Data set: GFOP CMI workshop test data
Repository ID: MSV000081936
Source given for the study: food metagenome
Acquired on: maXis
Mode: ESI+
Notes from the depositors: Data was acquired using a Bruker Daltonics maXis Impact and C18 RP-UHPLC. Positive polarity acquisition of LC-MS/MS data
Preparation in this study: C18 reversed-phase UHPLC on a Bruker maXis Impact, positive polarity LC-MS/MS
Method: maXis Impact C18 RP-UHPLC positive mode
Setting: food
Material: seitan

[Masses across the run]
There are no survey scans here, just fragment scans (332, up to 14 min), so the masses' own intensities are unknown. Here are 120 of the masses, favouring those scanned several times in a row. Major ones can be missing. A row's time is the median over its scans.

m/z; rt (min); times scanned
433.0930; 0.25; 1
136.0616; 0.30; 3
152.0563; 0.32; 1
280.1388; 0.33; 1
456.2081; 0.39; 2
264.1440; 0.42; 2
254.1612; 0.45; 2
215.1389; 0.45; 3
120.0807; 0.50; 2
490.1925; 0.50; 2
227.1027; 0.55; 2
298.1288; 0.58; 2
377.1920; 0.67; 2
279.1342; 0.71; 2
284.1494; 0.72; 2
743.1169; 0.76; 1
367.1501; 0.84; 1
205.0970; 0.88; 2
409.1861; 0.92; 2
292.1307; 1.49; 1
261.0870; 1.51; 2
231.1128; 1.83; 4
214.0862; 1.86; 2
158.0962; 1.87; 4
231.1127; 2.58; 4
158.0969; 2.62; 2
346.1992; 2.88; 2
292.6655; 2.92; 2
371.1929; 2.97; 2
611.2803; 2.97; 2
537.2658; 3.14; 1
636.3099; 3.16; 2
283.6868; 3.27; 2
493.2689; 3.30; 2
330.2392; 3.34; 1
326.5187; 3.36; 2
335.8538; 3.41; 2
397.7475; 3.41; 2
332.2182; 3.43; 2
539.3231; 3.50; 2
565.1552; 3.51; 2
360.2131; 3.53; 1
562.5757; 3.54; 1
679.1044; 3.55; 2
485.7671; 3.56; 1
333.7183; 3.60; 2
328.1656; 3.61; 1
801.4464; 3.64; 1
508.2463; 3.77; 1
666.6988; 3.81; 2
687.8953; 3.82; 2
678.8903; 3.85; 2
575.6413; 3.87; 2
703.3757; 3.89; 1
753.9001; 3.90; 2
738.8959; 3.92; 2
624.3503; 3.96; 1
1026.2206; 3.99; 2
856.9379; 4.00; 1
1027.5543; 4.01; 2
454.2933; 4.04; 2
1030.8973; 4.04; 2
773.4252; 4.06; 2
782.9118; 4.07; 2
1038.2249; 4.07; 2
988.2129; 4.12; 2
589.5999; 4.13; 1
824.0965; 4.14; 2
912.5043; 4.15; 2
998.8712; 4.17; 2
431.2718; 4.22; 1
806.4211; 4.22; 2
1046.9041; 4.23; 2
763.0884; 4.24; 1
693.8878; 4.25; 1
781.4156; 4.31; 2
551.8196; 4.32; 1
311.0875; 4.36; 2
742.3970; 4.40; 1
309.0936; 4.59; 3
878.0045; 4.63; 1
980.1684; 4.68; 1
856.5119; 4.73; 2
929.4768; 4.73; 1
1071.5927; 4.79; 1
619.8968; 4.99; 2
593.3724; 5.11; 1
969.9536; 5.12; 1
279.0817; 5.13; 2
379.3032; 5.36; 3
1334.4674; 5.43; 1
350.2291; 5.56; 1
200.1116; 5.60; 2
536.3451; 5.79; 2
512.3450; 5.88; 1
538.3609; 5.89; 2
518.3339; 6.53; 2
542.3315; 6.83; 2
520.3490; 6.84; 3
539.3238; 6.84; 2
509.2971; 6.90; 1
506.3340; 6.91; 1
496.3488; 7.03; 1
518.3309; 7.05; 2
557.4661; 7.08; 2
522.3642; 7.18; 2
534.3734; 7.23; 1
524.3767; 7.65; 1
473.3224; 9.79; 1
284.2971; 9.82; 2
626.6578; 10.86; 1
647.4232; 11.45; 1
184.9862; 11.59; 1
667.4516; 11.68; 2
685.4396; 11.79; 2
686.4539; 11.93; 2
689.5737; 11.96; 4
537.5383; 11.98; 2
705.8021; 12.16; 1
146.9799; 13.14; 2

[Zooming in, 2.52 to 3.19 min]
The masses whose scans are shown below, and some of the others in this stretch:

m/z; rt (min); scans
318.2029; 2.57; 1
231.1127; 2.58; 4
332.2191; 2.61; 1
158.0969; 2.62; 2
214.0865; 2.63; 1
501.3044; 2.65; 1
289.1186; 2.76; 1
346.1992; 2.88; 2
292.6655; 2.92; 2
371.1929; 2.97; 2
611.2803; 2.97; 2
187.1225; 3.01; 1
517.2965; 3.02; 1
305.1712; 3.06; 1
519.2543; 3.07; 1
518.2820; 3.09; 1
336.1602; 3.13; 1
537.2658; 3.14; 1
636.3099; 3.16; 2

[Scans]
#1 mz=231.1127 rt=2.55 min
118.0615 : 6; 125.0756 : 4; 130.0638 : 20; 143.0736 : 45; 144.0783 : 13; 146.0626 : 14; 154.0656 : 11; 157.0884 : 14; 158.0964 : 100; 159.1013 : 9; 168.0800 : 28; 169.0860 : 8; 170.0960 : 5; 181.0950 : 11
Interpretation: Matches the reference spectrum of Tetrahydroharman-3-carboxylic acid. Formula C13H14N2O2, ion [M+H]+, structure CC1NC(C(=O)O)Cc2c1[nH]c1ccccc21.
Annotated peaks:
  170.0960 C12H12N+ (loss of CH3NO2)
  168.0800 C12H10N+ (loss of CH5NO2)
  158.0964 C11H12N+ (loss of C2H3NO2)
  157.0884 C11H11N+•
  154.0656 C11H8N+ (loss of C2H7NO2)
  143.0736 C10H9N+•

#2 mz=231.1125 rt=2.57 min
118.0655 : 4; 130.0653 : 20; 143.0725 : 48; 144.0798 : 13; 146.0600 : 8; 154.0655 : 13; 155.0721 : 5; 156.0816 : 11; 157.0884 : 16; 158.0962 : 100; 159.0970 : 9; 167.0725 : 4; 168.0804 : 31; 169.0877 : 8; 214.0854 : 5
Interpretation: Neutral formula C13H14N2O2 ([M+H]+); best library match Tetrahydroharman-3-carboxylic acid, SMILES CC1NC(C(=O)O)Cc2c1[nH]c1ccccc21.
Annotated peaks:
  214.0854 C13H12NO2+ (loss of NH3)
  168.0804 C12H10N+ (loss of CH5NO2)
  158.0962 C11H12N+ (loss of C2H3NO2)
  157.0884 C11H11N+•
  156.0816 C11H10N+ (loss of C2H5NO2)
  154.0655 C11H8N+ (loss of C2H7NO2)
  146.0600 C9H8NO+ (loss of C4H7NO)
  144.0798 C10H10N+ (loss of C3H5NO2)
  143.0725 C10H9N+•
  130.0653 C9H8N+ indolylmethyl (quinolinium)
  118.0655 C8H8N+

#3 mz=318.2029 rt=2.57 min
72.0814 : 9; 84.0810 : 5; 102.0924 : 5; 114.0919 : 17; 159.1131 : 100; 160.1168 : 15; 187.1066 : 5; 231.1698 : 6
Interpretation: Ion C14H28N3O5+, likely [M+H]+ of C14H27N3O5; structure open.
Candidates for C14H27N3O5 [M+H]+, with the chance of each:
  0.07 Ser-Val-Leu, CC(C)CC(NC(=O)C(NC(=O)C(N)CO)C(C)C)C(=O)O
  0.07 Ser-Val-Ile, CCC(C)C(NC(=O)C(NC(=O)C(N)CO)C(C)C)C(=O)O
  0.86 something else
Annotated peaks:
  231.1698 C11H23N2O3+ (loss of C3H5NO2)
  159.1131 C7H15N2O2+
  114.0919 C6H12NO+
  84.0810 C5H10N+
  72.0814 C4H10N+

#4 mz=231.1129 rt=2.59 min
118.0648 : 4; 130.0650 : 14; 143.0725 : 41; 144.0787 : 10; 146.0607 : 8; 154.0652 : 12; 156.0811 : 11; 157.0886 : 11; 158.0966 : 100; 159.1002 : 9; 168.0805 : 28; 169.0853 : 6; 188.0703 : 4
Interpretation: [M+H]+, C13H14N2O2, CC1NC(C(=O)O)Cc2c1[nH]c1ccccc21, Tetrahydroharman-3-carboxylic acid [level 2].
Annotated peaks:
  188.0703 C11H10NO2+ (loss of C2H5N)
  168.0805 C12H10N+ (loss of CH5NO2)
  158.0966 C11H12N+ (loss of C2H3NO2)
  157.0886 C11H11N+•
  156.0811 C11H10N+ (loss of C2H5NO2)
  154.0652 C11H8N+ (loss of C2H7NO2)
  146.0607 C9H8NO+ (loss of C4H7NO)
  143.0725 C10H9N+•
  130.0650 C9H8N+ indolylmethyl (quinolinium)
  118.0648 C8H8N+

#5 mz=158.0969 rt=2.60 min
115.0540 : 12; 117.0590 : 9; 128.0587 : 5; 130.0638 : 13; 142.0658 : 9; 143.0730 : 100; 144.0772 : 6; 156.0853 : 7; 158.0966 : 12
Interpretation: Ion formula C11H12N+; adduct and structure open. May be an in-source fragment.
Annotated peaks:
  158.0966 C11H12N+ (precursor)
  143.0730 C10H9N+•
  142.0658 C10H8N+ (loss of CH4)
  115.0540 C9H7+ (loss of C2H5N)

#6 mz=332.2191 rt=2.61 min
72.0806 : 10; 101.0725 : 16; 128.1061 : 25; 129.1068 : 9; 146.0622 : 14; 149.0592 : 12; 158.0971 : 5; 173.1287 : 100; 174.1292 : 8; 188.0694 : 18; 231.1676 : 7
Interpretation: Ion C15H30N3O5+, likely [M+H]+ of C15H29N3O5; structure open.
Candidates for C15H29N3O5 [M+H]+, with the chance of each:
  0.12 Thr-Val-Leu, CC(C)CC(NC(=O)C(NC(=O)C(N)C(C)O)C(C)C)C(=O)O
  0.07 Thr-Val-Ile, CCC(C)C(NC(=O)C(NC(=O)C(N)C(C)O)C(C)C)C(=O)O
  0.81 something else
Annotated peaks:
  173.1287 C8H17N2O2+
  158.0971 C11H12N+
  149.0592 C9H9O2+
  128.1061 C7H14NO+
  72.0806 C4H10N+

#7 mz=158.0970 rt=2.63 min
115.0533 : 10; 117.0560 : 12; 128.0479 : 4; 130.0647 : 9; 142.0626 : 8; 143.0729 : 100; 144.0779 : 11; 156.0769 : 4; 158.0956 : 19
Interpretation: Ion formula C11H12N+; adduct and structure open. May be an in-source fragment.
Annotated peaks:
  158.0956 C11H12N+ (precursor)
  143.0729 C10H9N+•
  130.0647 C9H8N+ (loss of C2H4)
  115.0533 C9H7+ (loss of C2H5N)

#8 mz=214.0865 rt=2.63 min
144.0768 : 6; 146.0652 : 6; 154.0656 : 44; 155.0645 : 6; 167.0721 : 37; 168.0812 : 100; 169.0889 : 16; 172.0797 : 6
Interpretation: Elutes with scan 1, and the two masses fit one molecule, C13H14N2O2, as [M+H]+ there and [M+H-NH3]+ here. So this ion is probably C13H12NO2+.
Candidates for C13H11NO2 [M+H]+, with the chance of each:
  0.07 5-(1H-indol-3-yl)penta-2,4-dienoic acid, O=C(O)C=CC=Cc1c[nH]c2ccccc12
  0.05 2-(3H-pyrrolo[1,2-a]indol-3-yl)acetic acid, O=C(O)CC1C=Cn2c1cc1ccccc12
  0.88 something else
Annotated peaks:
  169.0889 C12H11N+•
  168.0812 C12H10N+ (loss of CH2O2)
  167.0721 C12H9N+•
  154.0656 C11H8N+ (loss of C2H4O2)

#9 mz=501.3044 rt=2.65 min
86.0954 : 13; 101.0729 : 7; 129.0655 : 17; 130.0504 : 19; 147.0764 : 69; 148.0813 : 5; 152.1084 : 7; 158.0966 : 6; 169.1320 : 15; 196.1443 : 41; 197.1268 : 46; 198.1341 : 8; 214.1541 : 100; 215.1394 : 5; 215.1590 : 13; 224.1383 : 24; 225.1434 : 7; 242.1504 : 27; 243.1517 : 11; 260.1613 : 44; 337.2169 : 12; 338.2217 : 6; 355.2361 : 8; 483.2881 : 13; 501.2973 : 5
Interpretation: Ion C22H41N6O7+, likely [M+H]+ of C22H40N6O7; structure open.
Candidates for C22H40N6O7 [M+H]+, with the chance of each:
  0.11 CC(C)CC(NC(=O)C(N)CCC(N)=O)C(=O)NC(CC(C)C)C(=O)NC(CCC(N)=O)C(=O)O (in silico)
  0.04 CCC(C)C(NC(=O)C(N)CCC(N)=O)C(=O)NC(CC(C)C)C(=O)NC(CCC(N)=O)C(=O)O (in silico)
  0.85 something else
Annotated peaks:
  501.2973 C22H41N6O7+ (precursor)
  260.1613 C11H22N3O4+
  242.1504 C11H20N3O3+
  215.1394 C10H19N2O3+
  214.1541 C10H20N3O2+
  198.1341 C8H16N5O+
  197.1268 C8H15N5O+•
  196.1443 C10H18N3O+
  158.0966 C11H12N+
  147.0764 C5H11N2O3+
  130.0504 C5H8NO3+
  129.0655 C5H9N2O2+
  86.0954 C5H12N+

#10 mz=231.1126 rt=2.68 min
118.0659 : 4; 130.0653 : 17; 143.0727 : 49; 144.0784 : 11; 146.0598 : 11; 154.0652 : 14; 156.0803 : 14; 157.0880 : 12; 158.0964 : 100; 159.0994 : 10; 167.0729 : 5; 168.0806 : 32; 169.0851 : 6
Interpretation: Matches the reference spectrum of Tetrahydroharman-3-carboxylic acid. Formula C13H14N2O2, ion [M+H]+, structure CC1NC(C(=O)O)Cc2c1[nH]c1ccccc21.
Annotated peaks:
  168.0806 C12H10N+ (loss of CH5NO2)
  158.0964 C11H12N+ (loss of C2H3NO2)
  157.0880 C11H11N+•
  156.0803 C11H10N+ (loss of C2H5NO2)
  154.0652 C11H8N+ (loss of C2H7NO2)
  146.0598 C9H8NO+ (loss of C4H7NO)
  143.0727 C10H9N+•
  130.0653 C9H8N+ indolylmethyl (quinolinium)
  118.0659 C8H8N+

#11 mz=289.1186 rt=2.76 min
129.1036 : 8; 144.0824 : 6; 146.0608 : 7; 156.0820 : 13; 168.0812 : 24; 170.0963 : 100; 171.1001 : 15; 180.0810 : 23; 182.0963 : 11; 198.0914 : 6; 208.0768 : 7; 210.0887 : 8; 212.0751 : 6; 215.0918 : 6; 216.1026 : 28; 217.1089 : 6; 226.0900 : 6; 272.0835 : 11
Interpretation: Ion C15H17N2O4+, likely [M+H]+ of C15H16N2O4; structure open.
Candidates for C15H16N2O4 [M+H]+, with the chance of each:
  0.49 O=C(O)CCC1NC(C(=O)O)Cc2c1[nH]c1ccccc21
  0.09 O=C(O)CCC1(C(=O)O)NCCc2c1[nH]c1ccccc21
  0.42 something else
Annotated peaks:
  216.1026 C13H14NO2+ (loss of C2H3NO2)
  198.0914 C13H12NO+ (loss of C2H5NO3)
  182.0963 C13H12N+
  180.0810 C13H10N+
  170.0963 C12H12N+
  168.0812 C12H10N+
  146.0608 C9H8NO+

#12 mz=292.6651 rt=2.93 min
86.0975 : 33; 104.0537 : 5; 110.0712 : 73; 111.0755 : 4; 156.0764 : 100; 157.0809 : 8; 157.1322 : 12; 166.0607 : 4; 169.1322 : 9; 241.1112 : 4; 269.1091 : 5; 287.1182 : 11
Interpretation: No formula scored well. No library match.

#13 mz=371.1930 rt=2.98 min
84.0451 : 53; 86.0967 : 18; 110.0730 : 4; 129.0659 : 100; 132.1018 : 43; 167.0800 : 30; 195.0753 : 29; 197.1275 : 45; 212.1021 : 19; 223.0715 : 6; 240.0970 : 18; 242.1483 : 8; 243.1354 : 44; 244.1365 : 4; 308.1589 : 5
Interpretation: Ion C16H27N4O6+, likely [M+H]+ of C16H26N4O6; structure open.
Candidates for C16H26N4O6 [M+H]+, with the chance of each:
  0.09 CC(C)CC(NC(=O)C(CCC(N)=O)NC(=O)C1CCC(=O)N1)C(=O)O (in silico)
  0.03 CCC(C)C(NC(=O)C(CCC(N)=O)NC(=O)C1CCC(=O)N1)C(=O)O (in silico)
  0.88 something else
Annotated peaks:
  308.1589 C15H22N3O4+ (loss of CH5NO2)
  243.1354 C14H17N3O+•
  240.0970 C10H14N3O4+
  223.0715 C10H11N2O4+
  212.1021 C9H14N3O3+
  197.1275 C10H17N2O2+
  195.0753 C9H11N2O3+
  132.1018 C6H14NO2+
  129.0659 C5H9N2O2+
  86.0967 C5H12N+
  84.0451 C4H6NO+

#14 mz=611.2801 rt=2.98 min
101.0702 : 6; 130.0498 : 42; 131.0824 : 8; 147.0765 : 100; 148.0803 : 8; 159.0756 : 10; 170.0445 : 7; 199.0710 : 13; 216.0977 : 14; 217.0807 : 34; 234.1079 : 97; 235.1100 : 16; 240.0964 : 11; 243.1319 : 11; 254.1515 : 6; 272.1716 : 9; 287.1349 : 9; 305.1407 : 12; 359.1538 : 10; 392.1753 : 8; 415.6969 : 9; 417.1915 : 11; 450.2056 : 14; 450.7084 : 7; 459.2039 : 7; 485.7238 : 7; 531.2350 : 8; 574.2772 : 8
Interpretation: By mass alone: 159.0756 C6H11N2O3+, 147.0765 C5H11N2O3+, 130.0498 C5H8NO3+, 101.0702 C4H9N2O+. No formula scored well. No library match.

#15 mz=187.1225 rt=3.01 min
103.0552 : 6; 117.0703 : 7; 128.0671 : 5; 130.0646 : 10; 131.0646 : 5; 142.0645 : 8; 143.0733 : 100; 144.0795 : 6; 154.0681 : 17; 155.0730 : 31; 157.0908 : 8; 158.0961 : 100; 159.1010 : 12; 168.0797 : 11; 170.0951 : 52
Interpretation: Tentatively Tetrahydroharman, CC1NCCc2c1[nH]c1ccccc21 (C12H14N2, [M+H]+).
Candidates for C12H14N2 [M+H]+, with the chance of each:
  0.62 Tetrahydroharman, CC1NCCc2c1[nH]c1ccccc21
  0.06 1-methyl-2,3,4,5-tetrahydro-1H-pyrido[4,3-b]indole, CC1NCCc2[nH]c3ccccc3c21
  0.32 something else
Annotated peaks:
  158.0961 C11H12N+ (loss of CH3N)
  155.0730 C11H9N+•
  143.0733 C10H9N+•
  142.0645 C10H8N+ (loss of C2H7N)
  130.0646 C9H8N+ (loss of C3H7N)
  117.0703 C9H9+ (loss of C3H6N2)

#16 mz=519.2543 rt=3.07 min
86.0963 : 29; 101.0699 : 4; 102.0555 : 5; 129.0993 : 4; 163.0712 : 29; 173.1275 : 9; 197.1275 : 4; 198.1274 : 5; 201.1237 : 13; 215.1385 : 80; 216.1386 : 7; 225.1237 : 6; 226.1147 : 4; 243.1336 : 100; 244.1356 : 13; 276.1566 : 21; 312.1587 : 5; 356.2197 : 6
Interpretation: By mass alone: 102.0555 C4H8NO2+, 86.0963 C5H12N+. Often a marker: 86.0963 (leucine or isoleucine immonium); isomers are possible. No formula scored well. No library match.

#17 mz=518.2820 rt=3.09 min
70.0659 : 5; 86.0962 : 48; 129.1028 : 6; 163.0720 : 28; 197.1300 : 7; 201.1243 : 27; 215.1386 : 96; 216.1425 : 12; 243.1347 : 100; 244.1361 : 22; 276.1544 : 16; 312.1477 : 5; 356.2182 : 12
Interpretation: Ion C22H40N5O9+, likely [M+H]+ of C22H39N5O9; structure open.
Annotated peaks:
  356.2182 C17H30N3O5+
  276.1544 C11H22N3O5+
  243.1347 C11H19N2O4+
  215.1386 C10H19N2O3+
  163.0720 C5H11N2O4+
  129.1028 C6H13N2O+
  86.0962 C5H12N+
  70.0659 C4H8N+

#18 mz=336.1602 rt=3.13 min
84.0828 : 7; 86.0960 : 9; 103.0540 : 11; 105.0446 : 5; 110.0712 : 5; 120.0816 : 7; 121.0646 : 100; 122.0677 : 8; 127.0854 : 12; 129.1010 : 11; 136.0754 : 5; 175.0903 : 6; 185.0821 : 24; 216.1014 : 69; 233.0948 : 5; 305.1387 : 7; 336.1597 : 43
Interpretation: By mass alone: 121.0646 C8H9O+, 105.0446 C6H5N2+, 103.0540 C8H7+, 86.0960 C5H12N+. No formula scored well. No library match.

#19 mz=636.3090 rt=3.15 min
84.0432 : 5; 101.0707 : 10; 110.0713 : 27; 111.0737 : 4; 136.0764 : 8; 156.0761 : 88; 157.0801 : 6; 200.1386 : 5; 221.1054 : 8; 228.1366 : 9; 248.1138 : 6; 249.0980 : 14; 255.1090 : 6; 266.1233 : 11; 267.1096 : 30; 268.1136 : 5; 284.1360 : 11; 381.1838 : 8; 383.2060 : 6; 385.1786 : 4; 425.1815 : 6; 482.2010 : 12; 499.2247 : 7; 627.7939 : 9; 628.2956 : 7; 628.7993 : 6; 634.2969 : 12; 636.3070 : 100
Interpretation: By mass alone: 156.0761 C6H10N3O2+, 136.0764 C8H10NO+, 110.0713 C5H8N3+, 101.0707 C4H9N2O+. Often a marker: 110.0713 (histidine immonium); isomers are possible. No formula scored well. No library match.

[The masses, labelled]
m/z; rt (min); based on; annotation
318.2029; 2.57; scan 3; probably C14H27N3O5 [M+H]+
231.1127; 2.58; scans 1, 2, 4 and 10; putatively Tetrahydroharman-3-carboxylic acid, C13H14N2O2 [M+H]+
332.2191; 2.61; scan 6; probably C15H29N3O5 [M+H]+
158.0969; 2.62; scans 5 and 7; C11H12N+
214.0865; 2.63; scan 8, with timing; probably [M+H-NH3]+ of the molecule that gives 231.1127 (putatively Tetrahydroharman-3-carboxylic acid)
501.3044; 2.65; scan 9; probably C22H40N6O7 [M+H]+
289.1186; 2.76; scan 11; probably C15H16N2O4 [M+H]+
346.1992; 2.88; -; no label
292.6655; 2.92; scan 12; no label
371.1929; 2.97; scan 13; probably C16H26N4O6 [M+H]+
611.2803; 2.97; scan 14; no label
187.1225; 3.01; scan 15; tentatively Tetrahydroharman, C12H14N2 [M+H]+
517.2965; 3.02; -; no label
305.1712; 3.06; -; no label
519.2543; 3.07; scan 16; no label
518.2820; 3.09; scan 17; probably C22H39N5O9 [M+H]+
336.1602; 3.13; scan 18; no label
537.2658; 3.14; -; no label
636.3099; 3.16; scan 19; no label

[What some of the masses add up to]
- At 2.58 min, 2 masses probably come from one molecule, putatively Tetrahydroharman-3-carboxylic acid (C13H14N2O2): 231.1127 [M+H]+ and 214.0865 [M+H-NH3]+.